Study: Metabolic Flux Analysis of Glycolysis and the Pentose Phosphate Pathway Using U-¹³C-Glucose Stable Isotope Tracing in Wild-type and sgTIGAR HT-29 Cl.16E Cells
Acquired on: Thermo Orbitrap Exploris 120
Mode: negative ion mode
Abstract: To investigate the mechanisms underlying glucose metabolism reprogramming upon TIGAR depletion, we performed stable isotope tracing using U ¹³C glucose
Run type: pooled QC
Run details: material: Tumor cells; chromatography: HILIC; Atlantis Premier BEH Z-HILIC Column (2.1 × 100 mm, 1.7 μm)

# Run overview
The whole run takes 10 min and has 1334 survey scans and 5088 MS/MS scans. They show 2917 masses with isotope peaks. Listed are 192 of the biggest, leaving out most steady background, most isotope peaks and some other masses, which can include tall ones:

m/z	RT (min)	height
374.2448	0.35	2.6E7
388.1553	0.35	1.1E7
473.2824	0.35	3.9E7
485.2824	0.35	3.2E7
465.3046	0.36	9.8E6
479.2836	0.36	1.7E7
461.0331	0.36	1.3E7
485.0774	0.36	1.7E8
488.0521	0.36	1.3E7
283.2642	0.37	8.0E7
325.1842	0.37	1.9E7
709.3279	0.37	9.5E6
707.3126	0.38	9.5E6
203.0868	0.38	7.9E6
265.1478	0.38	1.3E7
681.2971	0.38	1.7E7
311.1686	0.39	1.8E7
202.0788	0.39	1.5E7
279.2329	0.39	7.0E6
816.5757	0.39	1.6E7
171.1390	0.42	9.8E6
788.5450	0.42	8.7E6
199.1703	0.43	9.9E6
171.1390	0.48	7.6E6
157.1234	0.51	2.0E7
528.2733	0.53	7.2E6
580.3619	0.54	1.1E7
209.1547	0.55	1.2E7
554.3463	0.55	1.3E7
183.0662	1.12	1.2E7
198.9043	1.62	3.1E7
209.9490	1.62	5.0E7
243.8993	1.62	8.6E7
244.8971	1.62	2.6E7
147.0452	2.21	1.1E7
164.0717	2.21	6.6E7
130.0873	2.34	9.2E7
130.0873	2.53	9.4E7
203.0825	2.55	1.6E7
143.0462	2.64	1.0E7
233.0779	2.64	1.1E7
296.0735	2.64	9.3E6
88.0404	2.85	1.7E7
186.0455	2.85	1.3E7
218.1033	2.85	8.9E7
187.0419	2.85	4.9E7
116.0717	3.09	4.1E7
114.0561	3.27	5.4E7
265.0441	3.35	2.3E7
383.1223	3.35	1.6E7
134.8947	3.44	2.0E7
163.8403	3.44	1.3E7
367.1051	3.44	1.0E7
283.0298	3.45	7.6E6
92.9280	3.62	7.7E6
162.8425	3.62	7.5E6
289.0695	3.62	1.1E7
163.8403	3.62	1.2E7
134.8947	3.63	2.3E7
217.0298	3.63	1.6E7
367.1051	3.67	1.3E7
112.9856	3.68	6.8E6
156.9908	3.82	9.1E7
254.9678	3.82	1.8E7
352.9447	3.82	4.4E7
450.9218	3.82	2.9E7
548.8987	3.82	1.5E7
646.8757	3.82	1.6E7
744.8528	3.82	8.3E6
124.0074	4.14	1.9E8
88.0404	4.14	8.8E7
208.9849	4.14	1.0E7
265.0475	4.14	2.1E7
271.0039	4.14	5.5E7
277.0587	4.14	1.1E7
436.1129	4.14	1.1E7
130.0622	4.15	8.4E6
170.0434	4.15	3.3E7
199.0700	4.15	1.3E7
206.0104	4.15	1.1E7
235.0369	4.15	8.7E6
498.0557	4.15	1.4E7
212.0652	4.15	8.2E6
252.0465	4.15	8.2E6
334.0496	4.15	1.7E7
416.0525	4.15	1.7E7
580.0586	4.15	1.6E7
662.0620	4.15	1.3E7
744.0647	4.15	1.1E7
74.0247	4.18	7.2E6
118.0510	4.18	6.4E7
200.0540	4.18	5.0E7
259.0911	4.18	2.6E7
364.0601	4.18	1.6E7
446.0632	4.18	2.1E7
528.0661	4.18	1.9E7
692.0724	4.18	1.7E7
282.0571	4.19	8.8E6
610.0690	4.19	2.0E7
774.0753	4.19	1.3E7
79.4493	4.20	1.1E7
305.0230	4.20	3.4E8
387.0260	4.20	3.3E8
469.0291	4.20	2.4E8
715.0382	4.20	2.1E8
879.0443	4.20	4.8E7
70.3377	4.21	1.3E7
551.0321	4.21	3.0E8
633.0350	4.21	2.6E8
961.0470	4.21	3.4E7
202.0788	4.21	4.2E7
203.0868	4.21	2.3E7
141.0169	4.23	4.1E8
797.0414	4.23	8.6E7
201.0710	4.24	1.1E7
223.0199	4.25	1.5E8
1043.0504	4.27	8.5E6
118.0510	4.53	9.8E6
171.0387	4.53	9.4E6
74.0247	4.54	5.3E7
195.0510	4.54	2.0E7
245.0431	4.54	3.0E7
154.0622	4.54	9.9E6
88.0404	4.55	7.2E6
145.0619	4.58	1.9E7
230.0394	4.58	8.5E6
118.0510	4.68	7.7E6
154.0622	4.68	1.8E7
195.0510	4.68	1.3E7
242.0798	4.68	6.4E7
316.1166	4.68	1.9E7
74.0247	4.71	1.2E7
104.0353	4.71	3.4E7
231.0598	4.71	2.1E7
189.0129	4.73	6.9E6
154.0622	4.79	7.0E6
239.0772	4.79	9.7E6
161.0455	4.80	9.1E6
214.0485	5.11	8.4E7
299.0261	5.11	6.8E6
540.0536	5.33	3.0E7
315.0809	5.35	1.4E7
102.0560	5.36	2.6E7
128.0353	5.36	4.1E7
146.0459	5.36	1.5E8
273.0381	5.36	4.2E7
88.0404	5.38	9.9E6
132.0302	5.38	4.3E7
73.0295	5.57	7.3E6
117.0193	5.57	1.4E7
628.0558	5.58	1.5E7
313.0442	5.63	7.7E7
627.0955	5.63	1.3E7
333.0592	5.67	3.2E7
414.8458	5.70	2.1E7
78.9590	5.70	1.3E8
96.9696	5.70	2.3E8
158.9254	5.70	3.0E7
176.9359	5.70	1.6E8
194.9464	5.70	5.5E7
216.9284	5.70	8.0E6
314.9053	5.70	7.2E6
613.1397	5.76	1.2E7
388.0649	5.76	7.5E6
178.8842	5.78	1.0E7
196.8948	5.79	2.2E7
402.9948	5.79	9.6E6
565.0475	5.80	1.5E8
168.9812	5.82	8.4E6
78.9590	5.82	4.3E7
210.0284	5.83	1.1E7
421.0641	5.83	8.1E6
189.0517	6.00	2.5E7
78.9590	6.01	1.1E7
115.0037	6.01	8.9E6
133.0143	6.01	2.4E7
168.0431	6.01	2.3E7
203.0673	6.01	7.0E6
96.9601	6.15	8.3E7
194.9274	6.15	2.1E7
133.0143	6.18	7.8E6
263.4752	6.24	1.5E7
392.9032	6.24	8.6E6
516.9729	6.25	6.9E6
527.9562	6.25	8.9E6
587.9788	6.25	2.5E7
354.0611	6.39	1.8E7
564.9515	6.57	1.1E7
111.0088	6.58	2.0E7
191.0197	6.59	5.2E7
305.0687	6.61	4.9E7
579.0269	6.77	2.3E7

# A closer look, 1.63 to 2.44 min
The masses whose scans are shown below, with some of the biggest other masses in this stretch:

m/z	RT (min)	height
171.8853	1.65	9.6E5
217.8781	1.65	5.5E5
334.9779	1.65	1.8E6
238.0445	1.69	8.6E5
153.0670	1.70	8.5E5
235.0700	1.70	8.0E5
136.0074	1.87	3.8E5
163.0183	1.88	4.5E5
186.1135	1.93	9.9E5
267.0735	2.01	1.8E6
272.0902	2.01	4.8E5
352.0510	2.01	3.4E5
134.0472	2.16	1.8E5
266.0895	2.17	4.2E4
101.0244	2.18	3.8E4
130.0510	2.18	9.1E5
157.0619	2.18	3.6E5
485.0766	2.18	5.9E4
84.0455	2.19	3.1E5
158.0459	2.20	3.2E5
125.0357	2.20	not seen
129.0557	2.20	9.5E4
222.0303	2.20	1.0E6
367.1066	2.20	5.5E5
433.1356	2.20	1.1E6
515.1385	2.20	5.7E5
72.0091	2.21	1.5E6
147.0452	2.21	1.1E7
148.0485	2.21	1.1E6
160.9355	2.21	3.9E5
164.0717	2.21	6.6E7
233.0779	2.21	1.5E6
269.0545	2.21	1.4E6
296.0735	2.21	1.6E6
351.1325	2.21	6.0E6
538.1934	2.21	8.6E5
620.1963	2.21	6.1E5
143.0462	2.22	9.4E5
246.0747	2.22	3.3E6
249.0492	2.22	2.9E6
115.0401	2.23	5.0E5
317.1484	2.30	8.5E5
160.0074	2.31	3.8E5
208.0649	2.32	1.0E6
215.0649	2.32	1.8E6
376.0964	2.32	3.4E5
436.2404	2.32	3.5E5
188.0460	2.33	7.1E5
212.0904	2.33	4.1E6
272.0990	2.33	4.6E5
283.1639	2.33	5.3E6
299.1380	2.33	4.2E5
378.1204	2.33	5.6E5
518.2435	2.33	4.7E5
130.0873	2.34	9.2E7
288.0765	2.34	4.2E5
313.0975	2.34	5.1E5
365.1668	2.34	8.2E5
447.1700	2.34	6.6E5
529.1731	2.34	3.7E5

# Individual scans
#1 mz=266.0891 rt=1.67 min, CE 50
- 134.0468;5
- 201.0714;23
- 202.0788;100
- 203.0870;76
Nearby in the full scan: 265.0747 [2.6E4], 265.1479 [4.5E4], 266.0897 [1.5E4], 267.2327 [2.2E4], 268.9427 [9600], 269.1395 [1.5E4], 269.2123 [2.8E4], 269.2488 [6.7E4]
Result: Best ion formula, uncertain: C10H12N5O4-. Much of the strong signal is not assigned to this ion.

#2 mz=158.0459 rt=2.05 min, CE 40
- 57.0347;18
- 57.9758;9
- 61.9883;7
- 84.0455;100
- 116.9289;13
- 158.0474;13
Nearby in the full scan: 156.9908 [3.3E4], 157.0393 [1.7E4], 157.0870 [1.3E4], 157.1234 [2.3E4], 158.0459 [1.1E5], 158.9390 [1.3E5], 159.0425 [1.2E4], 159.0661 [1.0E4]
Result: C6H8NO4-; most likely C6H9NO4 as [M-H]-. No structure assigned.
Peaks: 57.0347: C3H5O-; 84.0455: C4H6NO-; 158.0474: precursor
Structure candidates for C6H9NO4 [M-H]-, most likely first: 3-acetyl-1,3-oxazolidine-4-carboxylic acid, CC(=O)N1COCC1C(=O)O (13%); 2-acetyl-1,2-oxazolidine-3-carboxylic acid, CC(=O)N1OCCC1C(=O)O (6%); O=C(O)C12COCN1COC2 (in silico) (3%); other (78%)

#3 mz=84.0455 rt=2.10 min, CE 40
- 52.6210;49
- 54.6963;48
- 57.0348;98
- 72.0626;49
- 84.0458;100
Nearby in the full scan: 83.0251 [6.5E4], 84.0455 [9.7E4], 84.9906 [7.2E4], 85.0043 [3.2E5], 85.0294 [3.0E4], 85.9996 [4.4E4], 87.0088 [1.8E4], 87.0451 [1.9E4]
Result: Appears at about the same time as scan 2, which has this ion among its fragments, so it may be a piece broken off in the ion source. Going by this scan only: The ion is C4H6NO-. A better scan would help confirm this.

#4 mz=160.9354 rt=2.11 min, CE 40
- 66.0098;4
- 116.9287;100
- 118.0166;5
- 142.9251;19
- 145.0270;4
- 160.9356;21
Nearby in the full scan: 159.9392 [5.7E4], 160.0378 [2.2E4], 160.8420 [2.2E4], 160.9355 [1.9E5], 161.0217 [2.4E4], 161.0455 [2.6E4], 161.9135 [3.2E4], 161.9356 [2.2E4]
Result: Likely inorganic or metal-containing ion.

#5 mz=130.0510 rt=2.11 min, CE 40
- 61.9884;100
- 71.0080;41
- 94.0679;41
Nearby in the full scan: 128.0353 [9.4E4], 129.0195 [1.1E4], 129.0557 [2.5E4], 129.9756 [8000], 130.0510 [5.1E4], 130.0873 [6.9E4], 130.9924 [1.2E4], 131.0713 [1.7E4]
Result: The ion is C5H8NO3-.

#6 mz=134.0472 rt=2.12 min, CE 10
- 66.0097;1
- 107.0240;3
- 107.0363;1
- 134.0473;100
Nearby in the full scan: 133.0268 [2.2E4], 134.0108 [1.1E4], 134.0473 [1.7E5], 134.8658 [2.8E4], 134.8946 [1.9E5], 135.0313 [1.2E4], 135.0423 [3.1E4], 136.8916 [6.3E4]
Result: The ion is C5H4N5-.
Peaks: 107.0363: C4H3N4-; 134.0473: precursor

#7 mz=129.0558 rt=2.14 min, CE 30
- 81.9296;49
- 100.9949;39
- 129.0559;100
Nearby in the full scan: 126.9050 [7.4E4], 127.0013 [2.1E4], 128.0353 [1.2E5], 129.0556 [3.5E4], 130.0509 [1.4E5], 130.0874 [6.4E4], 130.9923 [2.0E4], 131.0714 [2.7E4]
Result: The ion is C6H9O3-. A better scan would help confirm this.

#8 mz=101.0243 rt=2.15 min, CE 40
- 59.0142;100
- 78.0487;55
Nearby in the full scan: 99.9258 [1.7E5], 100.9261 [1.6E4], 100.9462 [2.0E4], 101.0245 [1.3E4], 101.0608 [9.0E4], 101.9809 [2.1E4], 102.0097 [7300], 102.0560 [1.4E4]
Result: The ion is C4H5O3-. May be an in-source fragment.
Peaks: 59.0142: C2H3O2-

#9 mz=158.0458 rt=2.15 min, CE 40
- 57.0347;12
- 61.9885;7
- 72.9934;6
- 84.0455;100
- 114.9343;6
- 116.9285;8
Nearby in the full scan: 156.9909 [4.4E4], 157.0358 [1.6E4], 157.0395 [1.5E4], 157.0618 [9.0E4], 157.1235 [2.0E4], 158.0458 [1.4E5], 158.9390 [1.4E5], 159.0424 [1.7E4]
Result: C6H8NO4-; most likely C6H9NO4 as [M-H]-. No structure assigned.
Peaks: 57.0347: C3H5O-; 72.9934: C2HO3-; 84.0455: C4H6NO-
Structure candidates for C6H9NO4 [M-H]-, most likely first: 3-acetyl-1,3-oxazolidine-4-carboxylic acid, CC(=O)N1COCC1C(=O)O (13%); 2-acetyl-1,2-oxazolidine-3-carboxylic acid, CC(=O)N1OCCC1C(=O)O (6%); O=C(O)C12COCN1COC2 (in silico) (3%); other (78%)

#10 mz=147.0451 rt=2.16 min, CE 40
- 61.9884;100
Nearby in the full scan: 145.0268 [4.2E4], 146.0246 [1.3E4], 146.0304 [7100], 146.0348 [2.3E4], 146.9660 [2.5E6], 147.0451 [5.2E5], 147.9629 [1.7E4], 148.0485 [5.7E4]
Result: Best ion formula, uncertain: C9H7O2-. A better scan would help confirm this. Much of the strong signal is not assigned to this ion. The spectrum may be mixed.

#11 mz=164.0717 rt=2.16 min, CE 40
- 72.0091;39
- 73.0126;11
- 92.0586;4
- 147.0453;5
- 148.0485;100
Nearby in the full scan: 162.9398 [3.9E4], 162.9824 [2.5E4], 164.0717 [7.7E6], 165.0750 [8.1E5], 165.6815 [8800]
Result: The ion is C9H10NO2-. Much of the strong signal is not assigned to this ion.

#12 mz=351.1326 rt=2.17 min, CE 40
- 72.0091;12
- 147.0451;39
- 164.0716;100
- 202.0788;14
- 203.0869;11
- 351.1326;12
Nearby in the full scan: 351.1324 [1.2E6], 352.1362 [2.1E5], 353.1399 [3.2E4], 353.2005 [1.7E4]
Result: Elutes with scan 11, and the two masses fit one molecule, C9H11NO2, as [M-H]- there and [2M+Na-2H]- here. Going by this scan only: Tentative formulas, best first: C18H18F3N2O2- 0.59. If right, neutral C18H19F3N2O2, [M-H]-. If C18H18F3N2O2-: peaks explained: 164.0716 C9H10NO2-, 147.0451 C9H7O2-, 72.0091 C2H2NO2-. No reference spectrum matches.

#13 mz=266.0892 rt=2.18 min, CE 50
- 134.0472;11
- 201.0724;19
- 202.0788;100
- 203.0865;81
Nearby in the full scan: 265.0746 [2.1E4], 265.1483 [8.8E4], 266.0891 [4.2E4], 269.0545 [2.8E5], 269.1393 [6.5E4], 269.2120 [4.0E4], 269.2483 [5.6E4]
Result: Best ion formula, uncertain: C10H12N5O4-. Much of the strong signal is not assigned to this ion.

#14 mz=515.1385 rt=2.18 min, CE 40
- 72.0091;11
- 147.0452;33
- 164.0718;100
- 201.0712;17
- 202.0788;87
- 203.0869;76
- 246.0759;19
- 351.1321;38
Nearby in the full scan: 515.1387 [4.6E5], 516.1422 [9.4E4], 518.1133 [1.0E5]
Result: Probably not a sample metabolite as such: copper adduct ion, CuC15H33N4O10Na-.

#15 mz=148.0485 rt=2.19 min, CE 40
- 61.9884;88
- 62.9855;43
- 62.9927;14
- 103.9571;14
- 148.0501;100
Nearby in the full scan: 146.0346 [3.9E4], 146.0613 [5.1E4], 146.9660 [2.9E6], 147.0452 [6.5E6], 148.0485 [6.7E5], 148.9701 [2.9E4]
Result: Best ion formula, uncertain: C9H7O2-. What was isolated is the M+1 isotope of that ion.

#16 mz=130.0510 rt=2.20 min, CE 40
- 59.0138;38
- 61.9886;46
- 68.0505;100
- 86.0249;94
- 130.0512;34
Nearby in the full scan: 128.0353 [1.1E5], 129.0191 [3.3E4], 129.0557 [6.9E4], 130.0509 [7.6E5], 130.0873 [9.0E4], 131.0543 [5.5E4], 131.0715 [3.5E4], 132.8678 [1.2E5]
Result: The ion is C5H8NO3-.
Peaks: 59.0138: C2H3O2-; 68.0505: C4H6N-; 86.0249: C3H4NO2-; 130.0512: precursor

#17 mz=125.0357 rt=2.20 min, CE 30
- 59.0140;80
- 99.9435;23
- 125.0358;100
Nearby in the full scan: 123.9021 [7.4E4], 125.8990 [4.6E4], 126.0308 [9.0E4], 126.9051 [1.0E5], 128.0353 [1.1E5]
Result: C5H5N2O2-; most likely C5H6N2O2 as [M-H]-. No structure assigned. A better scan would help confirm this.
Peaks: 59.0140: C2H3O2-; 125.0358: precursor

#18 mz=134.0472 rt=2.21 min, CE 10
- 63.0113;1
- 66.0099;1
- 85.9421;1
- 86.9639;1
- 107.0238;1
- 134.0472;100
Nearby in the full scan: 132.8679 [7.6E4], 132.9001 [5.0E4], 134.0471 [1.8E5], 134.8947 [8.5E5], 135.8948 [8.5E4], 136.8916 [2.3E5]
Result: The ion is C5H4N5-.

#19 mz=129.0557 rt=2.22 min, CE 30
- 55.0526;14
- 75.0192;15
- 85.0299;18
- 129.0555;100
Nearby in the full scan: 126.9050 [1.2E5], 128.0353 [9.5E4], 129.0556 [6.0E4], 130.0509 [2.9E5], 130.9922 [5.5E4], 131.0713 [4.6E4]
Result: C6H9O3-; most likely C6H10O3 as [M-H]-. No structure assigned.

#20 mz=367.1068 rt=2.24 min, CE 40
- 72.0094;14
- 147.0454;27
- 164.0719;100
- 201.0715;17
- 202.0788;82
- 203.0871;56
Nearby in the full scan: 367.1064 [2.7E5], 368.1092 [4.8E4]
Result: By mass alone: 72.0094 C2H2NO2-. Tentative formulas, best first: C16H20N2O6P- 0.29; C17H20ClN2O5- 0.26. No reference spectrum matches.

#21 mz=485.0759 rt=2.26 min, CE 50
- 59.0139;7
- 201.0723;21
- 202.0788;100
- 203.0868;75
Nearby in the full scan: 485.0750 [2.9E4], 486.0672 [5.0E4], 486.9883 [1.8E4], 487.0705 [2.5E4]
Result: By mass alone: 59.0139 C2H3O2-. Tentative formulas, best first: C23H18ClN2O8- 0.16. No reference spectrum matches.

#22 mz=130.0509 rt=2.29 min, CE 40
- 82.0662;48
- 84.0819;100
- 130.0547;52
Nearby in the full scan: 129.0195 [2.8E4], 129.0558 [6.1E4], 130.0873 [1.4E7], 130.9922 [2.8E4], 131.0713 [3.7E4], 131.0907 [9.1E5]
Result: The ion is C5H8NO3-. A better scan would help confirm this. The spectrum may be mixed.

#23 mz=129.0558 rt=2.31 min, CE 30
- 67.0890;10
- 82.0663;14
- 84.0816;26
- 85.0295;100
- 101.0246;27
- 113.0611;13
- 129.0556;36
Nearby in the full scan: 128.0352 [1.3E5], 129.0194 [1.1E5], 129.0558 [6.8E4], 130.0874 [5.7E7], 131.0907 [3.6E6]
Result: C6H9O3-; most likely C6H10O3 as [M-H]-. No structure assigned.
Peaks: 85.0295: C4H5O2-; 101.0246: C4H5O3-; 129.0556: precursor
Structure candidates for C6H10O3 [M-H]-, most likely first: 4-methyl-2-oxopentanoic acid, CC(C)CC(=O)C(=O)O (38%); 2-Oxohexanoic acid, CCCCC(=O)C(=O)O (7%); other (55%)

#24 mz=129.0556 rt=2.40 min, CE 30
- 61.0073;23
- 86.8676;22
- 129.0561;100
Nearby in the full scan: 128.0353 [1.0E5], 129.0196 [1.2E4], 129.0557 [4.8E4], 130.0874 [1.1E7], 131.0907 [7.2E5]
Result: The ion is C6H9O3-. A better scan would help confirm this.

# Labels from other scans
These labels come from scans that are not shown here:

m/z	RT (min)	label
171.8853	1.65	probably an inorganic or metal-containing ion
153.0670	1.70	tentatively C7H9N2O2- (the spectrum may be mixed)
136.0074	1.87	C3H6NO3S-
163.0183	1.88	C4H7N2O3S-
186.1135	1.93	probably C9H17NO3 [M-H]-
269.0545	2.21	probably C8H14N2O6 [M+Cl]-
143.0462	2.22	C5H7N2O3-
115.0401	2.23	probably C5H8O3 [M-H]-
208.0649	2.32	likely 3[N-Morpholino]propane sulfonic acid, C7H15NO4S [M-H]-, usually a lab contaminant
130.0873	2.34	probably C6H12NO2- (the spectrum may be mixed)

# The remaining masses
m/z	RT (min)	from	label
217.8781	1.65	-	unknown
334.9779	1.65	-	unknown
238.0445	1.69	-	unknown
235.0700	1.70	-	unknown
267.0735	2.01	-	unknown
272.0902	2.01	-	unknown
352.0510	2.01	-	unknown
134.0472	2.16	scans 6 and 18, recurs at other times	C5H4N5- (perhaps background, or a peak's tail)
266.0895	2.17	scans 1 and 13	tentatively C10H12N5O4- (the spectrum may be mixed)
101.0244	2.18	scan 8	probably C4H5O3-
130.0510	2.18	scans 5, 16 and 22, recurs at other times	C5H8NO3- (perhaps background, or a peak's tail)
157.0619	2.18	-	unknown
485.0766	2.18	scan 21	unknown
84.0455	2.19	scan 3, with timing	C4H6NO-, probably an in-source fragment of the molecule that gives 158.0459 (C6H9NO4)
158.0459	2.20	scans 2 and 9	probably C6H9NO4 [M-H]-
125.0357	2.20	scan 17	probably C5H6N2O2 [M-H]- (not in the survey scan, so doubtful)
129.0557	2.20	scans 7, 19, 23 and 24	probably C6H10O3 [M-H]-
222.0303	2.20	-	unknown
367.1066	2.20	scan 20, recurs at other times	unknown (perhaps background, or a peak's tail)
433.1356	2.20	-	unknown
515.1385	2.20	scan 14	probably a copper adduct ion
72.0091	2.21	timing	probably an in-source fragment of the molecule that gives 164.0717 (C9H11NO2)
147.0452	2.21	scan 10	tentatively C9H7O2- (the spectrum may be mixed)
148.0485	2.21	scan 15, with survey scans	probably an isotope peak of 147.0452
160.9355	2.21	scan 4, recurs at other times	probably an inorganic or metal-containing ion (perhaps background, or a peak's tail)
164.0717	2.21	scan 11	probably C9H10NO2- (the spectrum may be mixed), which with 246.0747, 351.1325 and 72.0091 fits [M-H]- of C9H11NO2
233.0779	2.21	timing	probably [M-H]- of the molecule that gives 269.0545 (C8H14N2O6)
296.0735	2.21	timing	probably [M+NO3]- of the molecule that gives 269.0545 (C8H14N2O6)
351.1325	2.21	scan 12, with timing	probably [2M+Na-2H]- of the molecule that gives 164.0717 (C9H11NO2)
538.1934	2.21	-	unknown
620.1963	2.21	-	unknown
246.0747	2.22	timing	probably [M-H+CH3COONa]- of the molecule that gives 164.0717 (C9H11NO2)
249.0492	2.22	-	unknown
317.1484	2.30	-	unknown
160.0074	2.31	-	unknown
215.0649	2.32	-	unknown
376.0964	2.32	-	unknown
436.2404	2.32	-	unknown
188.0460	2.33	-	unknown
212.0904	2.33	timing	probably [M-H+CH3COONa]- of the molecule that gives 130.0873 (C6H13NO2)
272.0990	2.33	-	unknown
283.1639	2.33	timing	probably [2M+Na-2H]- of the molecule that gives 130.0873 (C6H13NO2)
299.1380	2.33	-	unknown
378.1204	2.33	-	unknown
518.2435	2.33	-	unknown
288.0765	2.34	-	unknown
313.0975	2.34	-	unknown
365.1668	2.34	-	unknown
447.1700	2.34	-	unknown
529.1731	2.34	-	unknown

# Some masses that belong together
- At 2.20 min, 2 masses probably come from one molecule, C6H9NO4: 158.0459 [M-H]- and 84.0455 fragment.
- At 2.21 min, 3 masses probably come from one molecule, C8H14N2O6: 269.0545 [M+Cl]-, 233.0779 [M-H]- and 296.0735 [M+NO3]-.
- At 2.21 min, 4 masses probably come from one molecule, C9H11NO2: 164.0717 [M-H]-, 246.0747 [M-H+CH3COONa]-, 351.1325 [2M+Na-2H]- and 72.0091 fragment.
- At 2.34 min, 3 masses probably come from one molecule, C6H13NO2: 130.0873 [M-H]-, 212.0904 [M-H+CH3COONa]- and 283.1639 [2M+Na-2H]-.